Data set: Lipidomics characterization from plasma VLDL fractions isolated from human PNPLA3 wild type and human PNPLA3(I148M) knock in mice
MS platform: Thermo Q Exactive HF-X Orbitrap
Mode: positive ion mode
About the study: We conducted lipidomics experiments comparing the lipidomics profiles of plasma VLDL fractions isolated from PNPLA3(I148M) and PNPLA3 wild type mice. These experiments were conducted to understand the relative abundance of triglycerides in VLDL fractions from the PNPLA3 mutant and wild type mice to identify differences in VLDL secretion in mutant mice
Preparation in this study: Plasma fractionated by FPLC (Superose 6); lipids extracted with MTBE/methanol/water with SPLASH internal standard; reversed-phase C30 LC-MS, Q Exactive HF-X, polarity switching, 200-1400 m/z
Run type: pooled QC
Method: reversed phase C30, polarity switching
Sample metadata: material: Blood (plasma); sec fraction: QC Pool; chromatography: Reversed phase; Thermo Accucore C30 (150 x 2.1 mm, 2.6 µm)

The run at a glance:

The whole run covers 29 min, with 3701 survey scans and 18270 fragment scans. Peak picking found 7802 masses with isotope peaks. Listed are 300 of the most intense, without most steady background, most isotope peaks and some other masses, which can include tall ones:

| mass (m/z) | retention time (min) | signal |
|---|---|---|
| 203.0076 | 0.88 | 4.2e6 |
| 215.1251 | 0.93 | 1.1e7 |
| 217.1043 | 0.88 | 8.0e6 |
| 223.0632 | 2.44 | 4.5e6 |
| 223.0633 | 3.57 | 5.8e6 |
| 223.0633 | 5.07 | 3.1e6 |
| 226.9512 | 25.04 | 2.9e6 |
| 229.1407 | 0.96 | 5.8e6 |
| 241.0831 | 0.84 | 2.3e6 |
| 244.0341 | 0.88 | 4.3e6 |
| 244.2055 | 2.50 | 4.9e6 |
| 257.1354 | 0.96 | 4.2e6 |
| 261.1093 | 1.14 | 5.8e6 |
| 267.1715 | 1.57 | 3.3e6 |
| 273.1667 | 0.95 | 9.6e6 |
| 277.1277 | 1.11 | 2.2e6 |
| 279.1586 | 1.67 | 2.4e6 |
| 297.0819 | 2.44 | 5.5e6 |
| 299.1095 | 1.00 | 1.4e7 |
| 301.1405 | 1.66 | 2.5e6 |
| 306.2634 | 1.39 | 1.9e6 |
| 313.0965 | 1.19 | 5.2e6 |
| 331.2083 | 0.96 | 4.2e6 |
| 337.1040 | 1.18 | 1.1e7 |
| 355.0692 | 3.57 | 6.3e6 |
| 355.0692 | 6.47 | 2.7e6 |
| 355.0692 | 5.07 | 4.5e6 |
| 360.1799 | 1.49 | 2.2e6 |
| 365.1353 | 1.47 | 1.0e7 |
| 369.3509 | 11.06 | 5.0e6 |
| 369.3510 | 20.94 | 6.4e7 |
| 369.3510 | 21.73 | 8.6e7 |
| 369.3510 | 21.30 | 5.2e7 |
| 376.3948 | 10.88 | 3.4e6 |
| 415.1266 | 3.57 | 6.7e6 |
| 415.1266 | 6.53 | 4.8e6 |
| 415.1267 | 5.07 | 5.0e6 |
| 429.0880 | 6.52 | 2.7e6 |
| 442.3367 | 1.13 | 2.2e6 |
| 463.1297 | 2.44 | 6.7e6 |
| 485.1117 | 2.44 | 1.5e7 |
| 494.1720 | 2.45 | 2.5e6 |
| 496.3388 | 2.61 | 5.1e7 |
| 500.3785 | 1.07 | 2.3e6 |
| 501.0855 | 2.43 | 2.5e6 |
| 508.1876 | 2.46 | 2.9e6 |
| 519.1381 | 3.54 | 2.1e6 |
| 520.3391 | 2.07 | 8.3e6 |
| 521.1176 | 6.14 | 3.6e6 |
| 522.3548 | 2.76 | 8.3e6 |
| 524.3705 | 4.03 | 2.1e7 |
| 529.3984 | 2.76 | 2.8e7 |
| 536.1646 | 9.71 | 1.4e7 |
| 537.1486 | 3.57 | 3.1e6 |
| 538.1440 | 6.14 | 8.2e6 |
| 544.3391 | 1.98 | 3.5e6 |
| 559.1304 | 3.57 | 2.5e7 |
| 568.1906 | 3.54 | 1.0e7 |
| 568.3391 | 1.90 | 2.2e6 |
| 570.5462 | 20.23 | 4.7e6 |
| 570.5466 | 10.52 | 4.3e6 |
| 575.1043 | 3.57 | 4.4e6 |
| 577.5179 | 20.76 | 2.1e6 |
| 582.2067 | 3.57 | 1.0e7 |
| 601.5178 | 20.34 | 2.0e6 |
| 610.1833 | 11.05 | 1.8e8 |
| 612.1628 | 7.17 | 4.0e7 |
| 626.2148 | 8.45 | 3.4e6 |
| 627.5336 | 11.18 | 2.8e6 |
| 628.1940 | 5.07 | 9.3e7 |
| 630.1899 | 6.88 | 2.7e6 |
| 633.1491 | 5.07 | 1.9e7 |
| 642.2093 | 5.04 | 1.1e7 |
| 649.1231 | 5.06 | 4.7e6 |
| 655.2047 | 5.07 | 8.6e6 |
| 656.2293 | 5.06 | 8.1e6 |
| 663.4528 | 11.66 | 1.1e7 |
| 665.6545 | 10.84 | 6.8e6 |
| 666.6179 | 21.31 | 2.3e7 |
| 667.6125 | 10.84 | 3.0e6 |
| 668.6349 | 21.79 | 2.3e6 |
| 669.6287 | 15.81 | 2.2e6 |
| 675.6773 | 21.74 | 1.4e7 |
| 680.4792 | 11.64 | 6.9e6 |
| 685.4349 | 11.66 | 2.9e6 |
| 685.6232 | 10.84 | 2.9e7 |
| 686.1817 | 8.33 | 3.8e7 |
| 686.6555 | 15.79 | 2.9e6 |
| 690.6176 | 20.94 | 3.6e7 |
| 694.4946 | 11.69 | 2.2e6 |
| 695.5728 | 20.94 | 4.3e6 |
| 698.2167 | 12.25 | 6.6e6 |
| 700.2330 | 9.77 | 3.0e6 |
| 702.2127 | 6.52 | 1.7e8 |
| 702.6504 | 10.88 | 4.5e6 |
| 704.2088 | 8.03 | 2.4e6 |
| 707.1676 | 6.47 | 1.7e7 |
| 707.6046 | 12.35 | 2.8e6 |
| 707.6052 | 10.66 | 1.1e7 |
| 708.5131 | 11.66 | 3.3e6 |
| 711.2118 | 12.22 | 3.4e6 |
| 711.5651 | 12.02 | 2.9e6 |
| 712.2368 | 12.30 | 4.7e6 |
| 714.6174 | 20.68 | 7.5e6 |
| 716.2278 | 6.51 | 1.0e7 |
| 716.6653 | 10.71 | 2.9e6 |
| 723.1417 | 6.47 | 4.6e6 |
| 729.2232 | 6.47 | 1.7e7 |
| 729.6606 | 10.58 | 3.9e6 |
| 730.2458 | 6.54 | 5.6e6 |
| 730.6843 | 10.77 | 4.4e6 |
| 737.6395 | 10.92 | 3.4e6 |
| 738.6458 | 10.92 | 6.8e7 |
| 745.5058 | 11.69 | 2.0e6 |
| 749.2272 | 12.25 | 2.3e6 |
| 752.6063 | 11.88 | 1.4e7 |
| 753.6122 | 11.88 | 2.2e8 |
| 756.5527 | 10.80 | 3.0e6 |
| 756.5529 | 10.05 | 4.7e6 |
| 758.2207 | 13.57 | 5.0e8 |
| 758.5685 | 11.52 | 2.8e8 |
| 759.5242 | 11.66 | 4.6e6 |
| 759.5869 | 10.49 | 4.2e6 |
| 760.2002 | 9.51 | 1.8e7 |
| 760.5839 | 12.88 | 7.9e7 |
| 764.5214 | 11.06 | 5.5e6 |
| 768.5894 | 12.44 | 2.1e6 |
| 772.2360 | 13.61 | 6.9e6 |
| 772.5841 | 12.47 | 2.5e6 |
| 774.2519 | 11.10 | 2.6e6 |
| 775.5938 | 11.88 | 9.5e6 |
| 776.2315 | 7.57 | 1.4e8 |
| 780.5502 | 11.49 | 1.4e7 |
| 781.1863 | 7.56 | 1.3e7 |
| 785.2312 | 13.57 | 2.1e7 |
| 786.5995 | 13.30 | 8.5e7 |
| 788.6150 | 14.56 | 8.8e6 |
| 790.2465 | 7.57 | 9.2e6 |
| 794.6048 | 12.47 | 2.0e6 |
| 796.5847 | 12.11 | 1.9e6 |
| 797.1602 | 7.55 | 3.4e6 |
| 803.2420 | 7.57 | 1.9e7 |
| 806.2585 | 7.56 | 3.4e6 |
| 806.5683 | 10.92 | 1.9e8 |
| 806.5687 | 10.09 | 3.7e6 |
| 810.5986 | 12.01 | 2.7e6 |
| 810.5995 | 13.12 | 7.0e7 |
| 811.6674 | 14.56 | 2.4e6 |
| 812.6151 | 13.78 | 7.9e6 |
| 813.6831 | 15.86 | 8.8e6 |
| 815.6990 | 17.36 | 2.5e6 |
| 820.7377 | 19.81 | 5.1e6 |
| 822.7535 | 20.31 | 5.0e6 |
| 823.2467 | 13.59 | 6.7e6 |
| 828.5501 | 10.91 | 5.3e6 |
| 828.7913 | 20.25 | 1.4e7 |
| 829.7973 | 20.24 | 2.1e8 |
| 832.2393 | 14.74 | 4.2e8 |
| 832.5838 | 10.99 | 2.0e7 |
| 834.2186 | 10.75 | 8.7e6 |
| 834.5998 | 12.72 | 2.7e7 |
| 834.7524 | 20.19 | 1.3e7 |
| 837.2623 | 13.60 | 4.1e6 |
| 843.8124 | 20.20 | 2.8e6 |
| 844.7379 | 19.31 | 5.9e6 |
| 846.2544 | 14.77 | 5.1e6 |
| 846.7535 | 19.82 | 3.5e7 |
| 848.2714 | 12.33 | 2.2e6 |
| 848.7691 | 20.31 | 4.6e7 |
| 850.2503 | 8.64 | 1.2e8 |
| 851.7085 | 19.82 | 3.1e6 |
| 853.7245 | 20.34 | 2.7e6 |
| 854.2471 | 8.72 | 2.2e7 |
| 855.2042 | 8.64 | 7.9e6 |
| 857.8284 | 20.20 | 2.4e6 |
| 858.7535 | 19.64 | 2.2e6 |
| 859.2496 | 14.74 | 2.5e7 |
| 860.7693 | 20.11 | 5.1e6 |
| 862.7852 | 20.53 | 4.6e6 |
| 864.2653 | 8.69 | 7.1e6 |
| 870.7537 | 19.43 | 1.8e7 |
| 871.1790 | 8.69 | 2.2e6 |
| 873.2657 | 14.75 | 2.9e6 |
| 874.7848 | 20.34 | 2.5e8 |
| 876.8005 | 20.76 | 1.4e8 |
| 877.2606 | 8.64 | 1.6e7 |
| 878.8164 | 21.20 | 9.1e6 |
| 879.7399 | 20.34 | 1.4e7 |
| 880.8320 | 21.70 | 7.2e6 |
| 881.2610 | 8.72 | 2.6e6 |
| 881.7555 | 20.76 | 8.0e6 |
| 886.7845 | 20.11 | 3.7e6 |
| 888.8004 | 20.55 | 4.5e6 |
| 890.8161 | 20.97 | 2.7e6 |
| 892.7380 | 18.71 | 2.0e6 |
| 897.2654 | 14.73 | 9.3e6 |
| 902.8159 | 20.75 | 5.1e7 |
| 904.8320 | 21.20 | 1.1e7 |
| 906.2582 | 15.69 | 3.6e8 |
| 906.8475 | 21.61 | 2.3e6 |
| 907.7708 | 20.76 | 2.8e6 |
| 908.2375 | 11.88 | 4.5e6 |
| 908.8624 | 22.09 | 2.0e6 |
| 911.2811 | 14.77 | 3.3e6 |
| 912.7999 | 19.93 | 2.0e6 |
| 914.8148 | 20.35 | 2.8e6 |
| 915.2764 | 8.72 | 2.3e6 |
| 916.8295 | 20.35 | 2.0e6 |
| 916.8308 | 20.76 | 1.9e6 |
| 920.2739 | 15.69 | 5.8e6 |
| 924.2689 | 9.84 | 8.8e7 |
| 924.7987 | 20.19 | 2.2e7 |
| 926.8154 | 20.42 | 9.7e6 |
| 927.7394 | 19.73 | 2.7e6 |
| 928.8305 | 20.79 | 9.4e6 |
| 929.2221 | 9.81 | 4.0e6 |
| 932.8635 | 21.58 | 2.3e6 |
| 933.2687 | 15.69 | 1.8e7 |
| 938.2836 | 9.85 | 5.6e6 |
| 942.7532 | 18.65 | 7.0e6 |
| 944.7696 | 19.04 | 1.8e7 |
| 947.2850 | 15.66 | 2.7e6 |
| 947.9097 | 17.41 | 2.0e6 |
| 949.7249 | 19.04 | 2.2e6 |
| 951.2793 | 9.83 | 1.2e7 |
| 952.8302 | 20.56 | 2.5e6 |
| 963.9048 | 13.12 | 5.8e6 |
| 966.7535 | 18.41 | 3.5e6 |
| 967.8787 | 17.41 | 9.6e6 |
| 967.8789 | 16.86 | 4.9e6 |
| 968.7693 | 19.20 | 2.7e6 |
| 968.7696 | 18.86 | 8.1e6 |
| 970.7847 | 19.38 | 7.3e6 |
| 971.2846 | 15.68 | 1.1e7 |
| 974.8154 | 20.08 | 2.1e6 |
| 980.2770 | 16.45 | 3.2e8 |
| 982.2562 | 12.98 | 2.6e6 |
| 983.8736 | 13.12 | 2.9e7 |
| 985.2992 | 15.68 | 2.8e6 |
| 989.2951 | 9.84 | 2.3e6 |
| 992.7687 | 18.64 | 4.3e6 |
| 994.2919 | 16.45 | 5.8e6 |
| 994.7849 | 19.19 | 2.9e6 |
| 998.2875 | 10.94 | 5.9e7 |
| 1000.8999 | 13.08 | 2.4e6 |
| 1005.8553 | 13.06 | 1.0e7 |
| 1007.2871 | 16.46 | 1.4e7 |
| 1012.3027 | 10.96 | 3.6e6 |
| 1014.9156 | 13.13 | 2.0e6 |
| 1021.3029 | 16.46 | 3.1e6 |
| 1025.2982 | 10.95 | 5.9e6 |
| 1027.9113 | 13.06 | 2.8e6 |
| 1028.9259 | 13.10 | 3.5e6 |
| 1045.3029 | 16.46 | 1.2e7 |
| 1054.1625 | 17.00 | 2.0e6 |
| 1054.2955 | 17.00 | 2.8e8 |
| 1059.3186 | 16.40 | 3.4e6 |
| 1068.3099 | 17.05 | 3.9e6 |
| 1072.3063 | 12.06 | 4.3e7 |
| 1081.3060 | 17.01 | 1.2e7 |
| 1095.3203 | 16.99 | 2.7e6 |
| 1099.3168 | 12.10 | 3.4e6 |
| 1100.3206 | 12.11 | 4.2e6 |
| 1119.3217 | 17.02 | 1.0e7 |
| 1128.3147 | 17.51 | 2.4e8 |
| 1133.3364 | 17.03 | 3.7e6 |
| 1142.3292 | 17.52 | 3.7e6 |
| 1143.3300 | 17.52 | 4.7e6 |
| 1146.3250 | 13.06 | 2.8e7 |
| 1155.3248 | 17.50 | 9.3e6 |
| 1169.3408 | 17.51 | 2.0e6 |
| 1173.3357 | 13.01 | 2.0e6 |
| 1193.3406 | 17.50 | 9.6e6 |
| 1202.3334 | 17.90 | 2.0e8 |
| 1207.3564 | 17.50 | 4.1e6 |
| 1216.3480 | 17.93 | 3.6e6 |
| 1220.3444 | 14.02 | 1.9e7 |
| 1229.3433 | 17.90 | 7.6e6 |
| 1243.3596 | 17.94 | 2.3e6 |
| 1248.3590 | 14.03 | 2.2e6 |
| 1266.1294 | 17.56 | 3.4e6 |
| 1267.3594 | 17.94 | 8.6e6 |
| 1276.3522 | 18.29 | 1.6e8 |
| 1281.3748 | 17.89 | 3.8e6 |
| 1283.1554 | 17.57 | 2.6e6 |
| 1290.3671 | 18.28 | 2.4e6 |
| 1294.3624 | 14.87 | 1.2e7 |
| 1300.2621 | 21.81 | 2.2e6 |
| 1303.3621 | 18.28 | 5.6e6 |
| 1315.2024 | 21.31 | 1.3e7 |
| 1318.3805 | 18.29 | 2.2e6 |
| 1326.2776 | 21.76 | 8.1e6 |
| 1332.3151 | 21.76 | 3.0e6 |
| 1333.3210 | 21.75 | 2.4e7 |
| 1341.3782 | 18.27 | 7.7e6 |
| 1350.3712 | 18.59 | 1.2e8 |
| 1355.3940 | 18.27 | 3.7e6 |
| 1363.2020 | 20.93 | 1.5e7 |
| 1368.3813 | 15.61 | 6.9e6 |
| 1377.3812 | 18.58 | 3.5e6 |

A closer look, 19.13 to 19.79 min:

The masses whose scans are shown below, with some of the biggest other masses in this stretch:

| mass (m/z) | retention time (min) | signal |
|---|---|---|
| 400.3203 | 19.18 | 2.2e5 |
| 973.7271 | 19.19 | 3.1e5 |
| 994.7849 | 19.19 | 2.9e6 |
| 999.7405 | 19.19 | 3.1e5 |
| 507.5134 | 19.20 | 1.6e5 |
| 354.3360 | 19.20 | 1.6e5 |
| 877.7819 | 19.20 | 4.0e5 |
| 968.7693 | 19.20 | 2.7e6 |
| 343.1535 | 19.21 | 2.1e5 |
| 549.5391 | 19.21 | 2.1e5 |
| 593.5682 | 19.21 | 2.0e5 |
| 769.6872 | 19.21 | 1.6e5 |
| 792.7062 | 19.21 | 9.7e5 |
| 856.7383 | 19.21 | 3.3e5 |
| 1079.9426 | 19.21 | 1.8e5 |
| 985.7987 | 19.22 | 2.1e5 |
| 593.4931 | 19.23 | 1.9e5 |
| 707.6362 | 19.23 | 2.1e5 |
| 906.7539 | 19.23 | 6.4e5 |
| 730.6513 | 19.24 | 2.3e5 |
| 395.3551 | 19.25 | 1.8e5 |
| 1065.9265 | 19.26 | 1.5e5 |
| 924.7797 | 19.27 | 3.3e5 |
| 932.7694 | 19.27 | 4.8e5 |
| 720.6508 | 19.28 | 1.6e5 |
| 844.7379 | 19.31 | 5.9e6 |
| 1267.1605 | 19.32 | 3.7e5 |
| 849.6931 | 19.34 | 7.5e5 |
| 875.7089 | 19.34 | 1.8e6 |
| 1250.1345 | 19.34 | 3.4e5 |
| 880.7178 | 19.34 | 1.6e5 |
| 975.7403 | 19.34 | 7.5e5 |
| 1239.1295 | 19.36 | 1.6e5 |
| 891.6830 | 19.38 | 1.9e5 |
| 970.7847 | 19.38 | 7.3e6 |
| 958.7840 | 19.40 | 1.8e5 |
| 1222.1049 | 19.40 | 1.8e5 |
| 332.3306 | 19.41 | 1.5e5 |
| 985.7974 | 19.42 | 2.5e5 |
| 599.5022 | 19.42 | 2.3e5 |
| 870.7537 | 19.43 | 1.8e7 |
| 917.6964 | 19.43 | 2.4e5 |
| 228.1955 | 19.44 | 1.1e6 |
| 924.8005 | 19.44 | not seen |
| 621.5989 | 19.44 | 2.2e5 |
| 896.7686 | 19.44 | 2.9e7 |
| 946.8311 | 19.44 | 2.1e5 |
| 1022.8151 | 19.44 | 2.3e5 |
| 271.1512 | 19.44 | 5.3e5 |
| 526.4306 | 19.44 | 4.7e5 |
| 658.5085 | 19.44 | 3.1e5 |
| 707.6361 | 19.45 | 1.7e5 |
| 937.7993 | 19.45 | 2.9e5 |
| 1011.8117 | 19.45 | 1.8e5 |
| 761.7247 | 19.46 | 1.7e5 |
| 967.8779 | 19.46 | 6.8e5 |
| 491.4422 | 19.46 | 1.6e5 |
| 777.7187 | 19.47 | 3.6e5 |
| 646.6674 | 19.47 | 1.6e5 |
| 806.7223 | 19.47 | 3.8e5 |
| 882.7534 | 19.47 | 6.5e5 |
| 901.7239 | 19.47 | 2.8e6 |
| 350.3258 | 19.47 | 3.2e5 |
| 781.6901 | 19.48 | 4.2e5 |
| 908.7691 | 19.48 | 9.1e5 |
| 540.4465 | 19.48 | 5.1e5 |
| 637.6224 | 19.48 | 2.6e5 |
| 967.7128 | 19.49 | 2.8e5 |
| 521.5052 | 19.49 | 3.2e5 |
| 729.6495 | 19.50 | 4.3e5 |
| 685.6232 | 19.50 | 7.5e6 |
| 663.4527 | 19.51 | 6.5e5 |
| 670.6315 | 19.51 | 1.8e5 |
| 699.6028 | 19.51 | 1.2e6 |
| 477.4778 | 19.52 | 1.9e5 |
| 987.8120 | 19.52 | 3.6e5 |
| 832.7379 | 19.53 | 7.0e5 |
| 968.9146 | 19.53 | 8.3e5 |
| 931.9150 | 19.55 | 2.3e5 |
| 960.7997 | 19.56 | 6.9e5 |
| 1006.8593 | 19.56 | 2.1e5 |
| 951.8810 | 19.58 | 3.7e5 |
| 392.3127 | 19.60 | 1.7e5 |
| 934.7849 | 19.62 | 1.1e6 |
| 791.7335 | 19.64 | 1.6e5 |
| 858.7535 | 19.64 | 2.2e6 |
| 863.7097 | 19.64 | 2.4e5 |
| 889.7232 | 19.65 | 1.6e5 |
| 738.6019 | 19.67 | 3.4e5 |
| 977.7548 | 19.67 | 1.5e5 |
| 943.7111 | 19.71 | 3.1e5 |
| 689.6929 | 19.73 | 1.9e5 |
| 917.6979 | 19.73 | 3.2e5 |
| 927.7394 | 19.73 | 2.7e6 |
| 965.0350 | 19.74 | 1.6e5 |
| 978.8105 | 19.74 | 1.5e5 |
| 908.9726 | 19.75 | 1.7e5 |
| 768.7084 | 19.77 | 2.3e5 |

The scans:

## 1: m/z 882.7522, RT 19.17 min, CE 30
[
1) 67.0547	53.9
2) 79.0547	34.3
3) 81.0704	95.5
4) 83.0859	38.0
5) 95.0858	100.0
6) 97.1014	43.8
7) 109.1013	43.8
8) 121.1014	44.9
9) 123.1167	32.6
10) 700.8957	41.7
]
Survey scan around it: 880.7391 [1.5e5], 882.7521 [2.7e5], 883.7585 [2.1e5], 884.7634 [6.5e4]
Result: Tentative composition C56H100NO6+.
Peaks:
  67.0547 C5H7+
  79.0547 C6H7+
  81.0704 C6H9+
  83.0859 C6H11+
  95.0858 C7H11+
  97.1014 C7H13+
  109.1013 C8H13+
  121.1014 C9H13+
  123.1167 C9H15+

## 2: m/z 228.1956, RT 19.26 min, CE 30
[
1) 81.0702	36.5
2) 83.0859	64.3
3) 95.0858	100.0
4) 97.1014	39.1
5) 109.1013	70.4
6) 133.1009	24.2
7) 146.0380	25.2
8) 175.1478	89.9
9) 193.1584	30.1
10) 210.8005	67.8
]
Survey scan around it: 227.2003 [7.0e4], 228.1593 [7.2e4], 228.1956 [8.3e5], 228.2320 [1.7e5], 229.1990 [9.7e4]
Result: Composition C13H26NO2+; not identified further.
Peaks:
  81.0702 C6H9+
  83.0859 C6H11+
  95.0858 C7H11+
  97.1014 C7H13+
  109.1013 C8H13+
  133.1009 C10H13+
  175.1478 C13H19+ (loss of 2 H2O + NH3)
  193.1584 C13H21O+ (loss of H2O + NH3)

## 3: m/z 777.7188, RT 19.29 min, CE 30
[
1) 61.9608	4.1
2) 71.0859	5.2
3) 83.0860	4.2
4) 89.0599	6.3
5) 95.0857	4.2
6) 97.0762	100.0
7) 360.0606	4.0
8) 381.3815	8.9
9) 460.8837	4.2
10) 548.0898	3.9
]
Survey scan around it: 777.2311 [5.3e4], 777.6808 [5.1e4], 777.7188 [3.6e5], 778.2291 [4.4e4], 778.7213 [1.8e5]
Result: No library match. No confident formula. Small ions: 97.0762 C5H9N2+, 89.0599 C4H9O2+, 71.0859 C5H11+.

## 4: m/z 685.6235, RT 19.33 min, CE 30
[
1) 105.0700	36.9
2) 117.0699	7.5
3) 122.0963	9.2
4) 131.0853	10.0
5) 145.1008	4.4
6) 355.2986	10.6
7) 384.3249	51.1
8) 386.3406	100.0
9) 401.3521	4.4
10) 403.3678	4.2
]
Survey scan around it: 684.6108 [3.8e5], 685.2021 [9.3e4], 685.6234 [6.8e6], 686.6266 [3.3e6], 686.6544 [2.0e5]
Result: Tentative composition C44H81N2O3+.

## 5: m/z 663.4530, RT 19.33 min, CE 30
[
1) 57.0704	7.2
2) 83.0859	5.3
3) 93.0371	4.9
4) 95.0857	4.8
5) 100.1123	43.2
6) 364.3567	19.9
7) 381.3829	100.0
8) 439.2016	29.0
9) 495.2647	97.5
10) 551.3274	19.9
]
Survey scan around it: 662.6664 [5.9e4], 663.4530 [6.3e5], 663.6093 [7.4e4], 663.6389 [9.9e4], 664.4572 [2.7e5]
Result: Ion C42H64O4P+, likely [M+H]+ of C42H63O4P; structure open.

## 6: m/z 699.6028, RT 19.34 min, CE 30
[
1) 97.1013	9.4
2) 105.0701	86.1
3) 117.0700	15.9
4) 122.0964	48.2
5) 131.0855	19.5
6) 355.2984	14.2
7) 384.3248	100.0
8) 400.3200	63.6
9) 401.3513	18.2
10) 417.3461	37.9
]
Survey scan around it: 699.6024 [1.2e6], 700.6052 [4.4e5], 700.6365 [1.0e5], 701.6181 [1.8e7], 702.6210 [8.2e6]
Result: Tentative composition C44H79N2O4+.
Peaks:
  97.1013 C7H13+
  105.0701 C8H9+
  117.0700 C9H9+
  122.0964 C8H12N+
  131.0855 C10H11+
Candidates for C44H78N2O4 [M+H]+, with the chance of each:
  CCCCCCC(O)CC=CCCCCCCCC(=O)NCc1cccc(CNC(=O)CCCCCCCCCCC(O)CCCCCC)c1 (in silico): 0.15
  not listed: 0.85

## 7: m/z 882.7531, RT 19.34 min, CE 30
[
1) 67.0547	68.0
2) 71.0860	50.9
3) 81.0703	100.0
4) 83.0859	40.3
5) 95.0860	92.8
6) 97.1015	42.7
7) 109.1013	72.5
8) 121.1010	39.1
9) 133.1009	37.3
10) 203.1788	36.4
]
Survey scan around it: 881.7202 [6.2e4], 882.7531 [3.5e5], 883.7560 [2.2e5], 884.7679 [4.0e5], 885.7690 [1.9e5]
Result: Composition C56H100NO6+; not identified further. Likely class: Glycerolipids.
Peaks:
  67.0547 C5H7+
  71.0860 C5H11+
  81.0703 C6H9+
  83.0859 C6H11+
  95.0860 C7H11+
  97.1015 C7H13+
  109.1013 C8H13+
  121.1010 C9H13+
  133.1009 C10H13+
  203.1788 C15H23+

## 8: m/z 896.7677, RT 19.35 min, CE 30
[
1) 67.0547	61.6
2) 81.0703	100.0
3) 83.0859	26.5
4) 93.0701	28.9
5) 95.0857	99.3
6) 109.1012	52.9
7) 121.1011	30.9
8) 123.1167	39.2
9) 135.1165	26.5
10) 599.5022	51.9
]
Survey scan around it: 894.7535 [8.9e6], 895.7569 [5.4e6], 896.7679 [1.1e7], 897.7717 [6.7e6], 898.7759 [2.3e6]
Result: Level 3: TG 54:6 | C57H98O6 | [M+NH4]+. Only the total of carbons and double bonds is known.
Peaks:
  67.0547 C5H7+
  81.0703 C6H9+
  83.0859 C6H11+
  93.0701 C7H9+
  95.0857 C7H11+
  109.1012 C8H13+
  121.1011 C9H13+
  123.1167 C9H15+
  135.1165 C10H15+
  599.5022 C39H67O4+

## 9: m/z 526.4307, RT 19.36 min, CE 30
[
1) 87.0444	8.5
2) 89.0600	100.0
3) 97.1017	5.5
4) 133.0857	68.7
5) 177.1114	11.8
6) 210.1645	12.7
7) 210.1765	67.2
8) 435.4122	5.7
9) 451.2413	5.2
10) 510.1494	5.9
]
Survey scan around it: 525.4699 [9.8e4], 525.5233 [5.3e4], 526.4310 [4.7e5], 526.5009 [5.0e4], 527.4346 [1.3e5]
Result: Ion C27H60NO8+, likely [M+NH4]+ of C27H56O8; structure open. This scan alone may not settle the call.
Peaks:
  87.0444 C4H7O2+
  97.1017 C7H13+
Candidates for C27H56O8 [M+NH4]+, with the chance of each:
  CCCCCCCCCCCCCOCCOCCOCCOCCOCCOCCOCCO: 0.12
  not listed: 0.88

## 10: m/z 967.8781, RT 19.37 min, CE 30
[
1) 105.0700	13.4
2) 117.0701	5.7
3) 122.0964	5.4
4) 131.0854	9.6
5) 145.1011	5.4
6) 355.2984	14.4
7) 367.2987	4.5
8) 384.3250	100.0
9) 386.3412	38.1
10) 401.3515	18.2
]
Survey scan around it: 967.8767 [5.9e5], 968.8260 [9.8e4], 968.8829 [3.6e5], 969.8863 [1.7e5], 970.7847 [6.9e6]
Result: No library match. No confident formula. Small ions: 145.1011 C11H13+, 131.0854 C10H11+, 122.0964 C8H12N+, 117.0701 C9H9+, 105.0700 C8H9+.

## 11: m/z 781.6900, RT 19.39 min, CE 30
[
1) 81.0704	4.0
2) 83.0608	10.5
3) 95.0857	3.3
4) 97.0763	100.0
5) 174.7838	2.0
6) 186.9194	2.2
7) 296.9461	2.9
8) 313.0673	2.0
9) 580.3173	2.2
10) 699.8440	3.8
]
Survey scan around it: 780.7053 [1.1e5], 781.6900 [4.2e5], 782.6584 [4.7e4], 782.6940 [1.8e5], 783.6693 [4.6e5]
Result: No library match. No confident formula. Small ions: 97.0763 C5H9N2+, 83.0608 C4H7N2+.

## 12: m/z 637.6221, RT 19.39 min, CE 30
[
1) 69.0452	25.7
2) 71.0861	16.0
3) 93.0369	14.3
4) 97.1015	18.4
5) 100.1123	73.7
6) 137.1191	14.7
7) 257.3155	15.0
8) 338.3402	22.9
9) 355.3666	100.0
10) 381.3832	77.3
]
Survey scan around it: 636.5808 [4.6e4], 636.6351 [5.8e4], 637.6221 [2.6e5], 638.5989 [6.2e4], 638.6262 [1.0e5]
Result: Ion C40H81N2O3+, likely [M+H]+ of C40H80N2O3; structure open.
Peaks:
  69.0452 C3H5N2+
  71.0861 C5H11+
  97.1015 C7H13+
  100.1123 C6H14N+
  381.3832 C24H49N2O+

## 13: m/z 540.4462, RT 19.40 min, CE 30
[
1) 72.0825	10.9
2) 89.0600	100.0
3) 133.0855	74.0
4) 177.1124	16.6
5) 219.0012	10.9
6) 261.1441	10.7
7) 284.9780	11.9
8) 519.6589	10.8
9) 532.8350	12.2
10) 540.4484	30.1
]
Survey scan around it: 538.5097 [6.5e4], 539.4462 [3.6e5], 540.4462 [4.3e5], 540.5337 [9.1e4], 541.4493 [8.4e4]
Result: Tentative composition C28H62NO8+. The call may need more than this one scan.
Candidates for C28H58O8 [M+NH4]+, with the chance of each:
  Poly THF n7, OCCCCOCCCCOCCCCOCCCCOCCCCOCCCCOCCCCO: 0.16
  not listed: 0.84

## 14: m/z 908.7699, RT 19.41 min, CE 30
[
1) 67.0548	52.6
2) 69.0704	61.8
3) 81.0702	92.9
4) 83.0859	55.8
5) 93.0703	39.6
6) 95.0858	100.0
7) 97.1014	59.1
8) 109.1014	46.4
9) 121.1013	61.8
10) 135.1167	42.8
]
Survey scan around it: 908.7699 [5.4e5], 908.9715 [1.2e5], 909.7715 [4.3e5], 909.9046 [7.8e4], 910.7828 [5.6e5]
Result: Tentative composition C58H102NO6+.
Peaks:
  67.0548 C5H7+
  69.0704 C5H9+
  81.0702 C6H9+
  83.0859 C6H11+
  93.0703 C7H9+
  95.0858 C7H11+
  97.1014 C7H13+
  109.1014 C8H13+
  121.1013 C9H13+
  135.1167 C10H15+

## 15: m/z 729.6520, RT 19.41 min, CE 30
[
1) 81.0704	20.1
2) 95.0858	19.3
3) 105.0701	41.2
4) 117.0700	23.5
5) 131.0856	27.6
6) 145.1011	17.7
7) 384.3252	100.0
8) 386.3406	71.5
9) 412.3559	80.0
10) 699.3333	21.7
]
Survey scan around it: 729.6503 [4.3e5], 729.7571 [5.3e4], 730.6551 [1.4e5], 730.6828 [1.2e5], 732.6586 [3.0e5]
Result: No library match. No confident formula. Small ions: 145.1011 C11H13+, 131.0856 C10H11+, 117.0700 C9H9+, 105.0701 C8H9+, 95.0858 C7H11+, 81.0704 C6H9+.

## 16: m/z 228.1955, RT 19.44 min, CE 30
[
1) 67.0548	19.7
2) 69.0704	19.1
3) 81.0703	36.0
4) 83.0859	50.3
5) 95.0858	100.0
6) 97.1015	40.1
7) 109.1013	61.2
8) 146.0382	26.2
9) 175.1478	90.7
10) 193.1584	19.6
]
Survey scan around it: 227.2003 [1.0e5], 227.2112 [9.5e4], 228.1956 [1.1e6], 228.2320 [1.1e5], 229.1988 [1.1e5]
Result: Composition C13H26NO2+; not identified further. Likely class: Fatty Acyls.
Peaks:
  67.0548 C5H7+
  69.0704 C5H9+
  81.0703 C6H9+
  83.0859 C6H11+
  95.0858 C7H11+
  97.1015 C7H13+
  109.1013 C8H13+
  175.1478 C13H19+ (loss of 2 H2O + NH3)
  193.1584 C13H21O+ (loss of H2O + NH3)

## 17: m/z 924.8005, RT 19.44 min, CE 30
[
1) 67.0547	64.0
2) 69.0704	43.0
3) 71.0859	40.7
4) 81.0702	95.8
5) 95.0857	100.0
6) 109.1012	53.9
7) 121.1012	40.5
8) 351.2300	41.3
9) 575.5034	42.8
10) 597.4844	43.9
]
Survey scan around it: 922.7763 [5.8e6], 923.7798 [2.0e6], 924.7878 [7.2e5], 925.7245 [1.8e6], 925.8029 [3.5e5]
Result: Ion C59H106NO6+, likely [M+NH4]+ of C59H102O6; structure open.
Peaks:
  67.0547 C5H7+
  69.0704 C5H9+
  71.0859 C5H11+
  81.0702 C6H9+
  95.0857 C7H11+
  109.1012 C8H13+
  121.1012 C9H13+
  575.5034 C37H67O4+

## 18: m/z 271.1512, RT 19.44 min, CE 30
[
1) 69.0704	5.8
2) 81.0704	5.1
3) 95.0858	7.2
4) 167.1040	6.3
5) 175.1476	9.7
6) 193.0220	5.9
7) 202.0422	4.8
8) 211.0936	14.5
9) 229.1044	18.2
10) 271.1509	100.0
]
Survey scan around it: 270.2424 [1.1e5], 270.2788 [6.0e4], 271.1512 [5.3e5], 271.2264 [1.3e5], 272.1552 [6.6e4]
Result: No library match. No confident formula. Precursor loses C3H6 to 229.1044. Small ions: 95.0858 C7H11+, 81.0704 C6H9+, 69.0704 C5H9+.

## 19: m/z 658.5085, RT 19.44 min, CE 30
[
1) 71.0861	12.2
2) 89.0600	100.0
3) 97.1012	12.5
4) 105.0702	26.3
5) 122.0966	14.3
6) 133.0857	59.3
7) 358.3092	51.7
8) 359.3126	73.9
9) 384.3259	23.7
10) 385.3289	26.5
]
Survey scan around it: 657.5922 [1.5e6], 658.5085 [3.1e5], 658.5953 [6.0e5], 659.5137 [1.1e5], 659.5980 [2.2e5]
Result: Ion C33H72NO11+, likely [M+NH4]+ of C33H68O11; structure open. The spectrum may be mixed.
Peaks:
  71.0861 C5H11+
  89.0600 C4H9O2+
  97.1012 C7H13+
  105.0702 C8H9+
  133.0857 C6H13O3+
Candidates for C33H68O11 [M+NH4]+, with the chance of each:
  C13-Alcohol-10-ethoxylate, CCCCCCCCCCCCCOCCOCCOCCOCCOCCOCCOCCOCCOCCOCCO: 0.14
  not listed: 0.86

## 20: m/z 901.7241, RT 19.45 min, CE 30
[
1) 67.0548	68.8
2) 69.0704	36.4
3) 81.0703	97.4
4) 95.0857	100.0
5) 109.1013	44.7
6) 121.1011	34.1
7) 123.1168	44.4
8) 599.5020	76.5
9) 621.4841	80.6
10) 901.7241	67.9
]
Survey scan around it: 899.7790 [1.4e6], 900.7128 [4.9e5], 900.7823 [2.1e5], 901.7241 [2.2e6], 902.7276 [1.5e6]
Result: Elutes with scan 8, and together they fit one molecule, C57H98O6, as [M+NH4]+ there and [M+Na]+ here. So this ion is probably C57H98NaO6+.
Peaks:
  67.0548 C5H7+
  69.0704 C5H9+
  81.0703 C6H9+
  95.0857 C7H11+
  109.1013 C8H13+
  121.1011 C9H13+
  123.1168 C9H15+
  599.5020 C37H68NaO4+
  621.4841 C39H66NaO4+
  901.7241 precursor

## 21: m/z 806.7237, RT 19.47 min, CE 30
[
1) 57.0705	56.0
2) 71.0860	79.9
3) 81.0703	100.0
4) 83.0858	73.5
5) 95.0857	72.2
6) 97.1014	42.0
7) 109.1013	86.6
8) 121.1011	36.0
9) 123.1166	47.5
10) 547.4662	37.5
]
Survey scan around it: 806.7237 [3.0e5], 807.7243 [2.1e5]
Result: Tentative composition C50H96NO6+.
Peaks:
  57.0705 C4H9+
  71.0860 C5H11+
  81.0703 C6H9+
  83.0858 C6H11+
  95.0857 C7H11+
  97.1014 C7H13+
  109.1013 C8H13+
  121.1011 C9H13+
  123.1166 C9H15+

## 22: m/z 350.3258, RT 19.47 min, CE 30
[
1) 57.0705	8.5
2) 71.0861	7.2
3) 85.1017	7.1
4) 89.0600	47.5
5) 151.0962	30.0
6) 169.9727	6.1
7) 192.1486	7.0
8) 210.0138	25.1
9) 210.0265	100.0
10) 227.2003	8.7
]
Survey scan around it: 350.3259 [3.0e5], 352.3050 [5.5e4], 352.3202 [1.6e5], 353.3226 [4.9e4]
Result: Ion C19H44NO4+, likely [M+NH4]+ of C19H40O4; structure open. Much of the strong signal is not assigned to this ion.

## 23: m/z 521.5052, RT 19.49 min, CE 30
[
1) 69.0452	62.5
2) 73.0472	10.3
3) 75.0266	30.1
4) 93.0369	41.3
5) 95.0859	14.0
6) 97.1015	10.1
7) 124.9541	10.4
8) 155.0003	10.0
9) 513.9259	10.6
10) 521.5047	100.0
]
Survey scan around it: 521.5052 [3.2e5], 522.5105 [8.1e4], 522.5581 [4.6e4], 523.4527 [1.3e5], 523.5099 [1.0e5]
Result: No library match. No confident formula. Small ions: 97.1015 C7H13+, 95.0859 C7H11+, 69.0452 C3H5N2+.

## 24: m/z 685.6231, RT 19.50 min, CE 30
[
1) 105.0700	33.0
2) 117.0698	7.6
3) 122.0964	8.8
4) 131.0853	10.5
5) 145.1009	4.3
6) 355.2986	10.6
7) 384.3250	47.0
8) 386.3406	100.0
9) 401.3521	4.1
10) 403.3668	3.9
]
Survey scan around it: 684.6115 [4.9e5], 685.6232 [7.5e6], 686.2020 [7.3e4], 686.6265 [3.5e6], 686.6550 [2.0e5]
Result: Tentative composition C44H81N2O3+.

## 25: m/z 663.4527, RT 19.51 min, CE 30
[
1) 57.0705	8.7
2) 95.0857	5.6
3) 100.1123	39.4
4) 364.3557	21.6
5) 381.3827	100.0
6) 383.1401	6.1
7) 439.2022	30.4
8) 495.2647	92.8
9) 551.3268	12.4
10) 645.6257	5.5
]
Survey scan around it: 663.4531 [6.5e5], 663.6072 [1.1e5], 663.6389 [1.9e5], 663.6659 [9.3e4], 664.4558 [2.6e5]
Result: Ion C42H64O4P+, likely [M+H]+ of C42H63O4P; structure open.

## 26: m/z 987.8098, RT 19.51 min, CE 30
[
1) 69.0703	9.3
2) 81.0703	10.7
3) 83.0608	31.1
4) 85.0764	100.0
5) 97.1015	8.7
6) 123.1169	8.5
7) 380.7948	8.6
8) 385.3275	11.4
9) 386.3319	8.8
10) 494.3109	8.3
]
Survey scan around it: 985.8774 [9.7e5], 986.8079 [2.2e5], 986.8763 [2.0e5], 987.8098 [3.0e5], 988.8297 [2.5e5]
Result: Composition C63H107N2O6+; not identified further. This ion alone may not settle the call.
Peaks:
  69.0703 C5H9+
  81.0703 C6H9+
  83.0608 C4H7N2+
  85.0764 C4H9N2+
  97.1015 C7H13+
  123.1169 C9H15+

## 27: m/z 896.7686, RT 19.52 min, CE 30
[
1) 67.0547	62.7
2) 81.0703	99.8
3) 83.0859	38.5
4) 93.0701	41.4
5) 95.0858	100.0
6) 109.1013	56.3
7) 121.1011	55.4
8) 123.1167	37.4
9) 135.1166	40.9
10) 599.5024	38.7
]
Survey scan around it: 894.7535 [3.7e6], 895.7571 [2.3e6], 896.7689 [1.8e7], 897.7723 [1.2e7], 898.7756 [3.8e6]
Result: [M+NH4]+ of TG 54:6, C57H98O6 (rule-based lipid annotation). Sum composition; the individual chains are not resolved.
Peaks:
  67.0547 C5H7+
  81.0703 C6H9+
  83.0859 C6H11+
  93.0701 C7H9+
  95.0858 C7H11+
  109.1013 C8H13+
  121.1011 C9H13+
  123.1167 C9H15+
  135.1166 C10H15+
  599.5024 C39H67O4+

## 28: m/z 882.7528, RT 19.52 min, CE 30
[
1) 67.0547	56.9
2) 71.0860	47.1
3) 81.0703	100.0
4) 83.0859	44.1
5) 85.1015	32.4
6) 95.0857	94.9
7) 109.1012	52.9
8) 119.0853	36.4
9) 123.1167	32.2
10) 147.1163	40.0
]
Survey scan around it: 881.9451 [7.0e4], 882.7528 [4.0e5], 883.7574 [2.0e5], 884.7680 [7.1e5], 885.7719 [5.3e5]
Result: Ion C56H100NO6+, likely [M+NH4]+ of C56H96O6; structure open.
Peaks:
  67.0547 C5H7+
  71.0860 C5H11+
  81.0703 C6H9+
  83.0859 C6H11+
  85.1015 C6H13+
  95.0857 C7H11+
  109.1012 C8H13+
  119.0853 C9H11+
  123.1167 C9H15+
  147.1163 C11H15+

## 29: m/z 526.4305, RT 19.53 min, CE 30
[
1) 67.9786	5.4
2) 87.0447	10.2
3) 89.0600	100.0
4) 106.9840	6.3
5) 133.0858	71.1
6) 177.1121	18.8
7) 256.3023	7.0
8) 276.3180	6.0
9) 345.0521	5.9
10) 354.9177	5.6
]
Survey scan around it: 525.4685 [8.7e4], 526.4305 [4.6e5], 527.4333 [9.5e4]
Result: Ion C27H60NO8+, likely [M+NH4]+ of C27H56O8; structure open. Likely class: Organooxygen compounds.
Peaks:
  87.0447 C4H7O2+
Candidates for C27H56O8 [M+NH4]+, with the chance of each:
  CCCCCCCCCCCCCOCCOCCOCCOCCOCCOCCOCCO: 0.19
  CCCCCCCCCCCC(C)OCCOCCOCCOCCOCCOCCOCCO (in silico): 0.10
  not listed: 0.71

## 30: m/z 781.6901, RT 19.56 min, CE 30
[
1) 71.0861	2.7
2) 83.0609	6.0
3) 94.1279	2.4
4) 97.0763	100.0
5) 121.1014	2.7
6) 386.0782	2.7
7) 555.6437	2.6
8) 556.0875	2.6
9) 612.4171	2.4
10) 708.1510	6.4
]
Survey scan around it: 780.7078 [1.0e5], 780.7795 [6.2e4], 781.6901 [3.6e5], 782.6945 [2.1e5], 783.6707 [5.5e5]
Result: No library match. No confident formula. Small ions: 97.0763 C5H9N2+, 83.0609 C4H7N2+.

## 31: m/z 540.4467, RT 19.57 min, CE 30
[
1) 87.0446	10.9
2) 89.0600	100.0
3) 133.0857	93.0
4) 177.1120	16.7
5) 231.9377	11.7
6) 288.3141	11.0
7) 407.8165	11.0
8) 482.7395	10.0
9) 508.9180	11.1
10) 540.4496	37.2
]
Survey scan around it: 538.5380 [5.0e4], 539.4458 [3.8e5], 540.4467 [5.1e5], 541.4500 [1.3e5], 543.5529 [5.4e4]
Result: Tentatively CCCCCCCCCCCCCCOCCOCCOCCOCCOCCOCCOCCO or a related isomer (C28H58O8, [M+NH4]+). Likely class: Organooxygen compounds.
Peaks:
  87.0446 C4H7O2+
  540.4496 precursor
Candidates for C28H58O8 [M+NH4]+, with the chance of each:
  CCCCCCCCCCCCCCOCCOCCOCCOCCOCCOCCOCCO: 0.34
  not listed: 0.66

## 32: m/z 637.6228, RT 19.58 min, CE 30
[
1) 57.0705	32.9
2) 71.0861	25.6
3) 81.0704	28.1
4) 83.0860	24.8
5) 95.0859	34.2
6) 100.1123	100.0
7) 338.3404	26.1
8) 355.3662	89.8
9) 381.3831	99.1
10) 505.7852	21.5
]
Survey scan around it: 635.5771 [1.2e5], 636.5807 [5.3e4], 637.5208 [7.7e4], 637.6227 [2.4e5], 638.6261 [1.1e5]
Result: Ion C40H81N2O3+, likely [M+H]+ of C40H80N2O3; structure open.

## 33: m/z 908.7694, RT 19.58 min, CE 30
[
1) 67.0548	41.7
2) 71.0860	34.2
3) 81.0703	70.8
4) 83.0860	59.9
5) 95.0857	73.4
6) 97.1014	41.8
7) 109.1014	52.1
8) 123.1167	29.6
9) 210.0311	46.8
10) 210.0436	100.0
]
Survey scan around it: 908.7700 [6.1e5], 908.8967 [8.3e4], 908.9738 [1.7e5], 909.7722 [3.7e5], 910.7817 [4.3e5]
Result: Composition C58H102NO6+; not identified further. Likely class: Glycerolipids.
Peaks:
  67.0548 C5H7+
  71.0860 C5H11+
  81.0703 C6H9+
  83.0860 C6H11+
  95.0857 C7H11+
  97.1014 C7H13+
  109.1014 C8H13+
  123.1167 C9H15+

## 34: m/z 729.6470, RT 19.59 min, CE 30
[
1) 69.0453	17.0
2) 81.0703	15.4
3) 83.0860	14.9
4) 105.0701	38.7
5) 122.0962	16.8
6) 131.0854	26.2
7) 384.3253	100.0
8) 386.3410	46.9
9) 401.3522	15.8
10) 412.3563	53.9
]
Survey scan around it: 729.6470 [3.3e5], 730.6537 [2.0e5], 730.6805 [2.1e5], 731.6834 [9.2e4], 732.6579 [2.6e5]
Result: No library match. No confident formula. Small ions: 131.0854 C10H11+, 122.0962 C8H12N+, 105.0701 C8H9+, 83.0860 C6H11+, 81.0703 C6H9+, 69.0453 C3H5N2+.

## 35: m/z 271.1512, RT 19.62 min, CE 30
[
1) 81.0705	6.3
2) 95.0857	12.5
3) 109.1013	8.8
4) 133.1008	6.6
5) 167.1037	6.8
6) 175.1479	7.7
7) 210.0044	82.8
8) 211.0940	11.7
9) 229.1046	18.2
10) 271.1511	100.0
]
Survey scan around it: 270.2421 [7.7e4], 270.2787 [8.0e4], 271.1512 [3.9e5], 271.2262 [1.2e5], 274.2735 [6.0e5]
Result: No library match. No confident formula. Precursor loses C3H6 to 229.1046. Small ions: 133.1008 C10H13+, 109.1013 C8H13+, 95.0857 C7H11+.

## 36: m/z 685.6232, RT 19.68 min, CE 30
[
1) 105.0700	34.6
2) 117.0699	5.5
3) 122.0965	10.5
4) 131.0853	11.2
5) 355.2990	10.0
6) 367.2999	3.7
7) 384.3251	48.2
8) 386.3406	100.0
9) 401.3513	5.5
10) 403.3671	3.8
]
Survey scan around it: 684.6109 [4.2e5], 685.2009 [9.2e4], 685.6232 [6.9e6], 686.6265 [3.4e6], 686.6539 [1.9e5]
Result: Tentative composition C44H81N2O3+.

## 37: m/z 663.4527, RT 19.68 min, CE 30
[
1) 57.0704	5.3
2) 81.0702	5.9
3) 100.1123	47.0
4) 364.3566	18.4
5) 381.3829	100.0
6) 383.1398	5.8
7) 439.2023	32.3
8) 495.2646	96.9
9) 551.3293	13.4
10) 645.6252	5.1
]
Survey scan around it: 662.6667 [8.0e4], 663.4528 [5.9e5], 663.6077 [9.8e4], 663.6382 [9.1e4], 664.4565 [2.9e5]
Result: Ion C42H64O4P+, likely [M+H]+ of C42H63O4P; structure open.

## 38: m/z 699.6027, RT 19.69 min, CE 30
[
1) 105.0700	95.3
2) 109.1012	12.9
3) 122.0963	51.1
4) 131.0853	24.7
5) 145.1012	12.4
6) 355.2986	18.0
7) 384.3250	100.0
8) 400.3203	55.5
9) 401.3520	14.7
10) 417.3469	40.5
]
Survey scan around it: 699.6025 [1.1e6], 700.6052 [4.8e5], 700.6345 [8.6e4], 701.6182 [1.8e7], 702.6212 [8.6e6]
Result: Tentative composition C44H79N2O4+.
Peaks:
  105.0700 C8H9+
  109.1012 C8H13+
  122.0963 C8H12N+
  131.0853 C10H11+
  145.1012 C11H13+
  400.3203 C26H42NO2+
  401.3520 C26H45N2O+
  417.3469 C26H45N2O2+
Candidates for C44H78N2O4 [M+H]+, with the chance of each:
  CCCCCCC(O)CC=CCCCCCCCC(=O)NCc1cccc(CNC(=O)CCCCCCCCCCC(O)CCCCCC)c1 (in silico): 0.15
  not listed: 0.85

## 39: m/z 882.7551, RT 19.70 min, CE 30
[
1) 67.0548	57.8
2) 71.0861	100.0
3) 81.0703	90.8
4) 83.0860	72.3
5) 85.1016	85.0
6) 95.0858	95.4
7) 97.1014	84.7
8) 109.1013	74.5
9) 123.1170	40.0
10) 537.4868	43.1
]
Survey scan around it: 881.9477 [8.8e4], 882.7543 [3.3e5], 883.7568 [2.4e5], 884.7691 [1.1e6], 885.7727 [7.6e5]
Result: Ion C56H100NO6+, likely [M+NH4]+ of C56H96O6; structure open. Likely class: Glycerolipids. This scan alone may not settle the call.
Peaks:
  67.0548 C5H7+
  71.0861 C5H11+
  81.0703 C6H9+
  83.0860 C6H11+
  85.1016 C6H13+
  95.0858 C7H11+
  97.1014 C7H13+
  109.1013 C8H13+
  123.1170 C9H15+
  537.4868 C34H65O4+

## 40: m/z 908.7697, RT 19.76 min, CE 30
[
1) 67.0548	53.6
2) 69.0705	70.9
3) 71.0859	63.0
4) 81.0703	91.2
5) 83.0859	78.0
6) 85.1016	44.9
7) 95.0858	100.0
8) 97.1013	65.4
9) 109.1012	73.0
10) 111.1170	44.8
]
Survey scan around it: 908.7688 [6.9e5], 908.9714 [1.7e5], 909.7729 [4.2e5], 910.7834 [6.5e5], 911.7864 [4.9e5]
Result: Ion C58H102NO6+, likely [M+NH4]+ of C58H98O6; structure open. Likely class: Glycerolipids.
Peaks:
  67.0548 C5H7+
  69.0705 C5H9+
  71.0859 C5H11+
  81.0703 C6H9+
  83.0859 C6H11+
  85.1016 C6H13+
  95.0858 C7H11+
  97.1013 C7H13+
  109.1012 C8H13+
  111.1170 C8H15+

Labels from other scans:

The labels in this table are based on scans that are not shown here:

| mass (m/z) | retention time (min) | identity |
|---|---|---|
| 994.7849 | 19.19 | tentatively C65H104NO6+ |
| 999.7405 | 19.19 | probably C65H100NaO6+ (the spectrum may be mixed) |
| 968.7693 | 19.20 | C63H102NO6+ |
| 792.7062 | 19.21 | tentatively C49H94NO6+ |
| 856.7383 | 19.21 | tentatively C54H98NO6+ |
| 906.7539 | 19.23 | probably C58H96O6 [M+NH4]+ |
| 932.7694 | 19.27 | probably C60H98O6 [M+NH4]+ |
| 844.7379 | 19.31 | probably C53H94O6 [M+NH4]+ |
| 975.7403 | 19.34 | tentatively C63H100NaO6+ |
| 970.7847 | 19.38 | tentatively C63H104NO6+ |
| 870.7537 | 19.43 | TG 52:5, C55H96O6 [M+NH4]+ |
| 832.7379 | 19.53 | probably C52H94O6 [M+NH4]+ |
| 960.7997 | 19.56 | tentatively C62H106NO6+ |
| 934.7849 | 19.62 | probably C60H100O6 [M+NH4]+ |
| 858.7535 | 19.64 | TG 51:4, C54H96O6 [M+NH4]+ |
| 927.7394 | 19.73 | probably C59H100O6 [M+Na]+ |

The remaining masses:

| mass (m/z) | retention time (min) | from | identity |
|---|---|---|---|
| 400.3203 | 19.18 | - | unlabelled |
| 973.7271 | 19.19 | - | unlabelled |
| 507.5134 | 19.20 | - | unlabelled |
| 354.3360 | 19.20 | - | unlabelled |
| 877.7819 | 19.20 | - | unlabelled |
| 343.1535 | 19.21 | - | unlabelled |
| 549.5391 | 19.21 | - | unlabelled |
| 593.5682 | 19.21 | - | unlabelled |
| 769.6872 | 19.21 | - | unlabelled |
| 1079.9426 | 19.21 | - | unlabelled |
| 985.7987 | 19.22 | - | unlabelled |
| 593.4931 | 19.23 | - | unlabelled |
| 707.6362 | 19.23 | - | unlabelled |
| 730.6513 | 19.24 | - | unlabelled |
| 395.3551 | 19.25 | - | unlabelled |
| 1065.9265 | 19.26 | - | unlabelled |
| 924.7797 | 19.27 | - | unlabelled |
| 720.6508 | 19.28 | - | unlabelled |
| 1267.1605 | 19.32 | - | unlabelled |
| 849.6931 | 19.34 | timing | probably [M+Na]+ of the molecule that gives 844.7379 (C53H94O6) |
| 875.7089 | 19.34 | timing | probably [M+Na]+ of the molecule that gives 870.7537 (TG 52:5) |
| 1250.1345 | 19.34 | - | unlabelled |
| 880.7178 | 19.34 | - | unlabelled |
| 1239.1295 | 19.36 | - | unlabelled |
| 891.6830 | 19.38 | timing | probably [M+K]+ of the molecule that gives 870.7537 (TG 52:5) |
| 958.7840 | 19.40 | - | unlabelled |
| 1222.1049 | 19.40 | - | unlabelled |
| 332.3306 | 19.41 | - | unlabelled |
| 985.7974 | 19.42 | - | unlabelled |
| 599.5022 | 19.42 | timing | probably an in-source fragment of the molecule that gives 896.7686 (TG 54:6) |
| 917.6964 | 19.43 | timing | probably [M+K]+ of the molecule that gives 896.7686 (TG 54:6) |
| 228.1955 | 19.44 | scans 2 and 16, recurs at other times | C13H26NO2+ (perhaps background, or a peak's tail) |
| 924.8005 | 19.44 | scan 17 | probably C59H102O6 [M+NH4]+ (not in the survey scan, so doubtful) |
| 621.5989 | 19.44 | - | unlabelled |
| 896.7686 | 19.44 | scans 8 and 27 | TG 54:6, C57H98O6 [M+NH4]+ |
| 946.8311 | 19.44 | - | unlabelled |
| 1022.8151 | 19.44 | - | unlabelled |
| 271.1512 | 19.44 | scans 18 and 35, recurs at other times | unlabelled (perhaps background, or a peak's tail) |
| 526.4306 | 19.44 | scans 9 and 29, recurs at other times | probably C27H56O8 [M+NH4]+ (perhaps background, or a peak's tail) |
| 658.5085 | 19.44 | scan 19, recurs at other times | probably C33H68O11 [M+NH4]+ (the spectrum may be mixed) (perhaps background, or a peak's tail) |
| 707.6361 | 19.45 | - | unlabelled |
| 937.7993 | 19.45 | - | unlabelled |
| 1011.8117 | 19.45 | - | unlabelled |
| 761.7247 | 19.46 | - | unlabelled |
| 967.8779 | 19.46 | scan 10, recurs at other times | unlabelled (perhaps background, or a peak's tail) |
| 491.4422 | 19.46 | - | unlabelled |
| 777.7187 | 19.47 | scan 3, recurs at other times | unlabelled (perhaps background, or a peak's tail) |
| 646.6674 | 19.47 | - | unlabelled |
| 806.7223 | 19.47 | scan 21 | tentatively C50H96NO6+ |
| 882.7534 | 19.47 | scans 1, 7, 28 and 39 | probably C56H96O6 [M+NH4]+ |
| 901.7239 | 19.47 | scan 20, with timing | probably [M+Na]+ of the molecule that gives 896.7686 (TG 54:6) |
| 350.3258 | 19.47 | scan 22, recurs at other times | probably C19H40O4 [M+NH4]+ (the spectrum may be mixed) (perhaps background, or a peak's tail) |
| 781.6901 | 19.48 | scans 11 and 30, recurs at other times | unlabelled (perhaps background, or a peak's tail) |
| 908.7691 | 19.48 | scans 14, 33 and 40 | probably C58H98O6 [M+NH4]+ |
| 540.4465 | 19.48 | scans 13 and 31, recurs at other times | tentatively CCCCCCCCCCCCCCOCCOCCOCCOCCOCCOCCOCCO or an isomer, C28H58O8 [M+NH4]+, usually a lab contaminant (perhaps background, or a peak's tail) |
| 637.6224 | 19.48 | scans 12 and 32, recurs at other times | probably C40H80N2O3 [M+H]+ (perhaps background, or a peak's tail) |
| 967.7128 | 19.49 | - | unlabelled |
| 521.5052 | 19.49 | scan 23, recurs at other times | unlabelled (perhaps background, or a peak's tail) |
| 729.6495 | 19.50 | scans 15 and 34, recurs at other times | unlabelled (perhaps background, or a peak's tail) |
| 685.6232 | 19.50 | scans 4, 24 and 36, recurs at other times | tentatively C44H81N2O3+ (perhaps background, or a peak's tail) |
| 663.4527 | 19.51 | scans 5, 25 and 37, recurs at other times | probably C42H63O4P [M+H]+ (perhaps background, or a peak's tail) |
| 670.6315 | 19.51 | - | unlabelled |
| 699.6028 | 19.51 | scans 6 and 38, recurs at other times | tentatively C44H79N2O4+ (perhaps background, or a peak's tail) |
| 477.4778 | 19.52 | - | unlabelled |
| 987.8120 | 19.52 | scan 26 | probably C63H107N2O6+ |
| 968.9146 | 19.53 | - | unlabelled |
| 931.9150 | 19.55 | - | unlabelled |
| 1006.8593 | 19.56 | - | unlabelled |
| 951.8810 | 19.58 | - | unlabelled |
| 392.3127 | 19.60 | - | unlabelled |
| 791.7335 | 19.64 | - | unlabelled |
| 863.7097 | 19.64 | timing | probably [M+Na]+ of the molecule that gives 858.7535 (TG 51:4) |
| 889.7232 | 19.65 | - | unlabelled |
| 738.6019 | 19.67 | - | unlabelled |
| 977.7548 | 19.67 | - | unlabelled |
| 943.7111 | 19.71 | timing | probably [M+K]+ of the molecule that gives 927.7394 (C59H100O6) |
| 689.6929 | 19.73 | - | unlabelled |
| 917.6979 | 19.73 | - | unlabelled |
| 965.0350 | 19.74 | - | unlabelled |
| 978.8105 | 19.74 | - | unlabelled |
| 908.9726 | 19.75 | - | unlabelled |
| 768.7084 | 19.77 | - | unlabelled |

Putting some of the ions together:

- At 19.31 min, 2 masses probably come from one molecule, C53H94O6: 844.7379 [M+NH4]+ and 849.6931 [M+Na]+.
- At 19.43 min, 3 masses probably come from one molecule, TG 52:5 (C55H96O6): 870.7537 [M+NH4]+, 875.7089 [M+Na]+ and 891.6830 [M+K]+.
- At 19.44 min, 4 masses probably come from one molecule, TG 54:6 (C57H98O6): 896.7686 [M+NH4]+, 901.7239 [M+Na]+, 917.6964 [M+K]+ and 599.5022 fragment.
- At 19.64 min, 2 masses probably come from one molecule, TG 51:4 (C54H96O6): 858.7535 [M+NH4]+ and 863.7097 [M+Na]+.
- At 19.73 min, 2 masses probably come from one molecule, C59H100O6: 927.7394 [M+Na]+ and 943.7111 [M+K]+.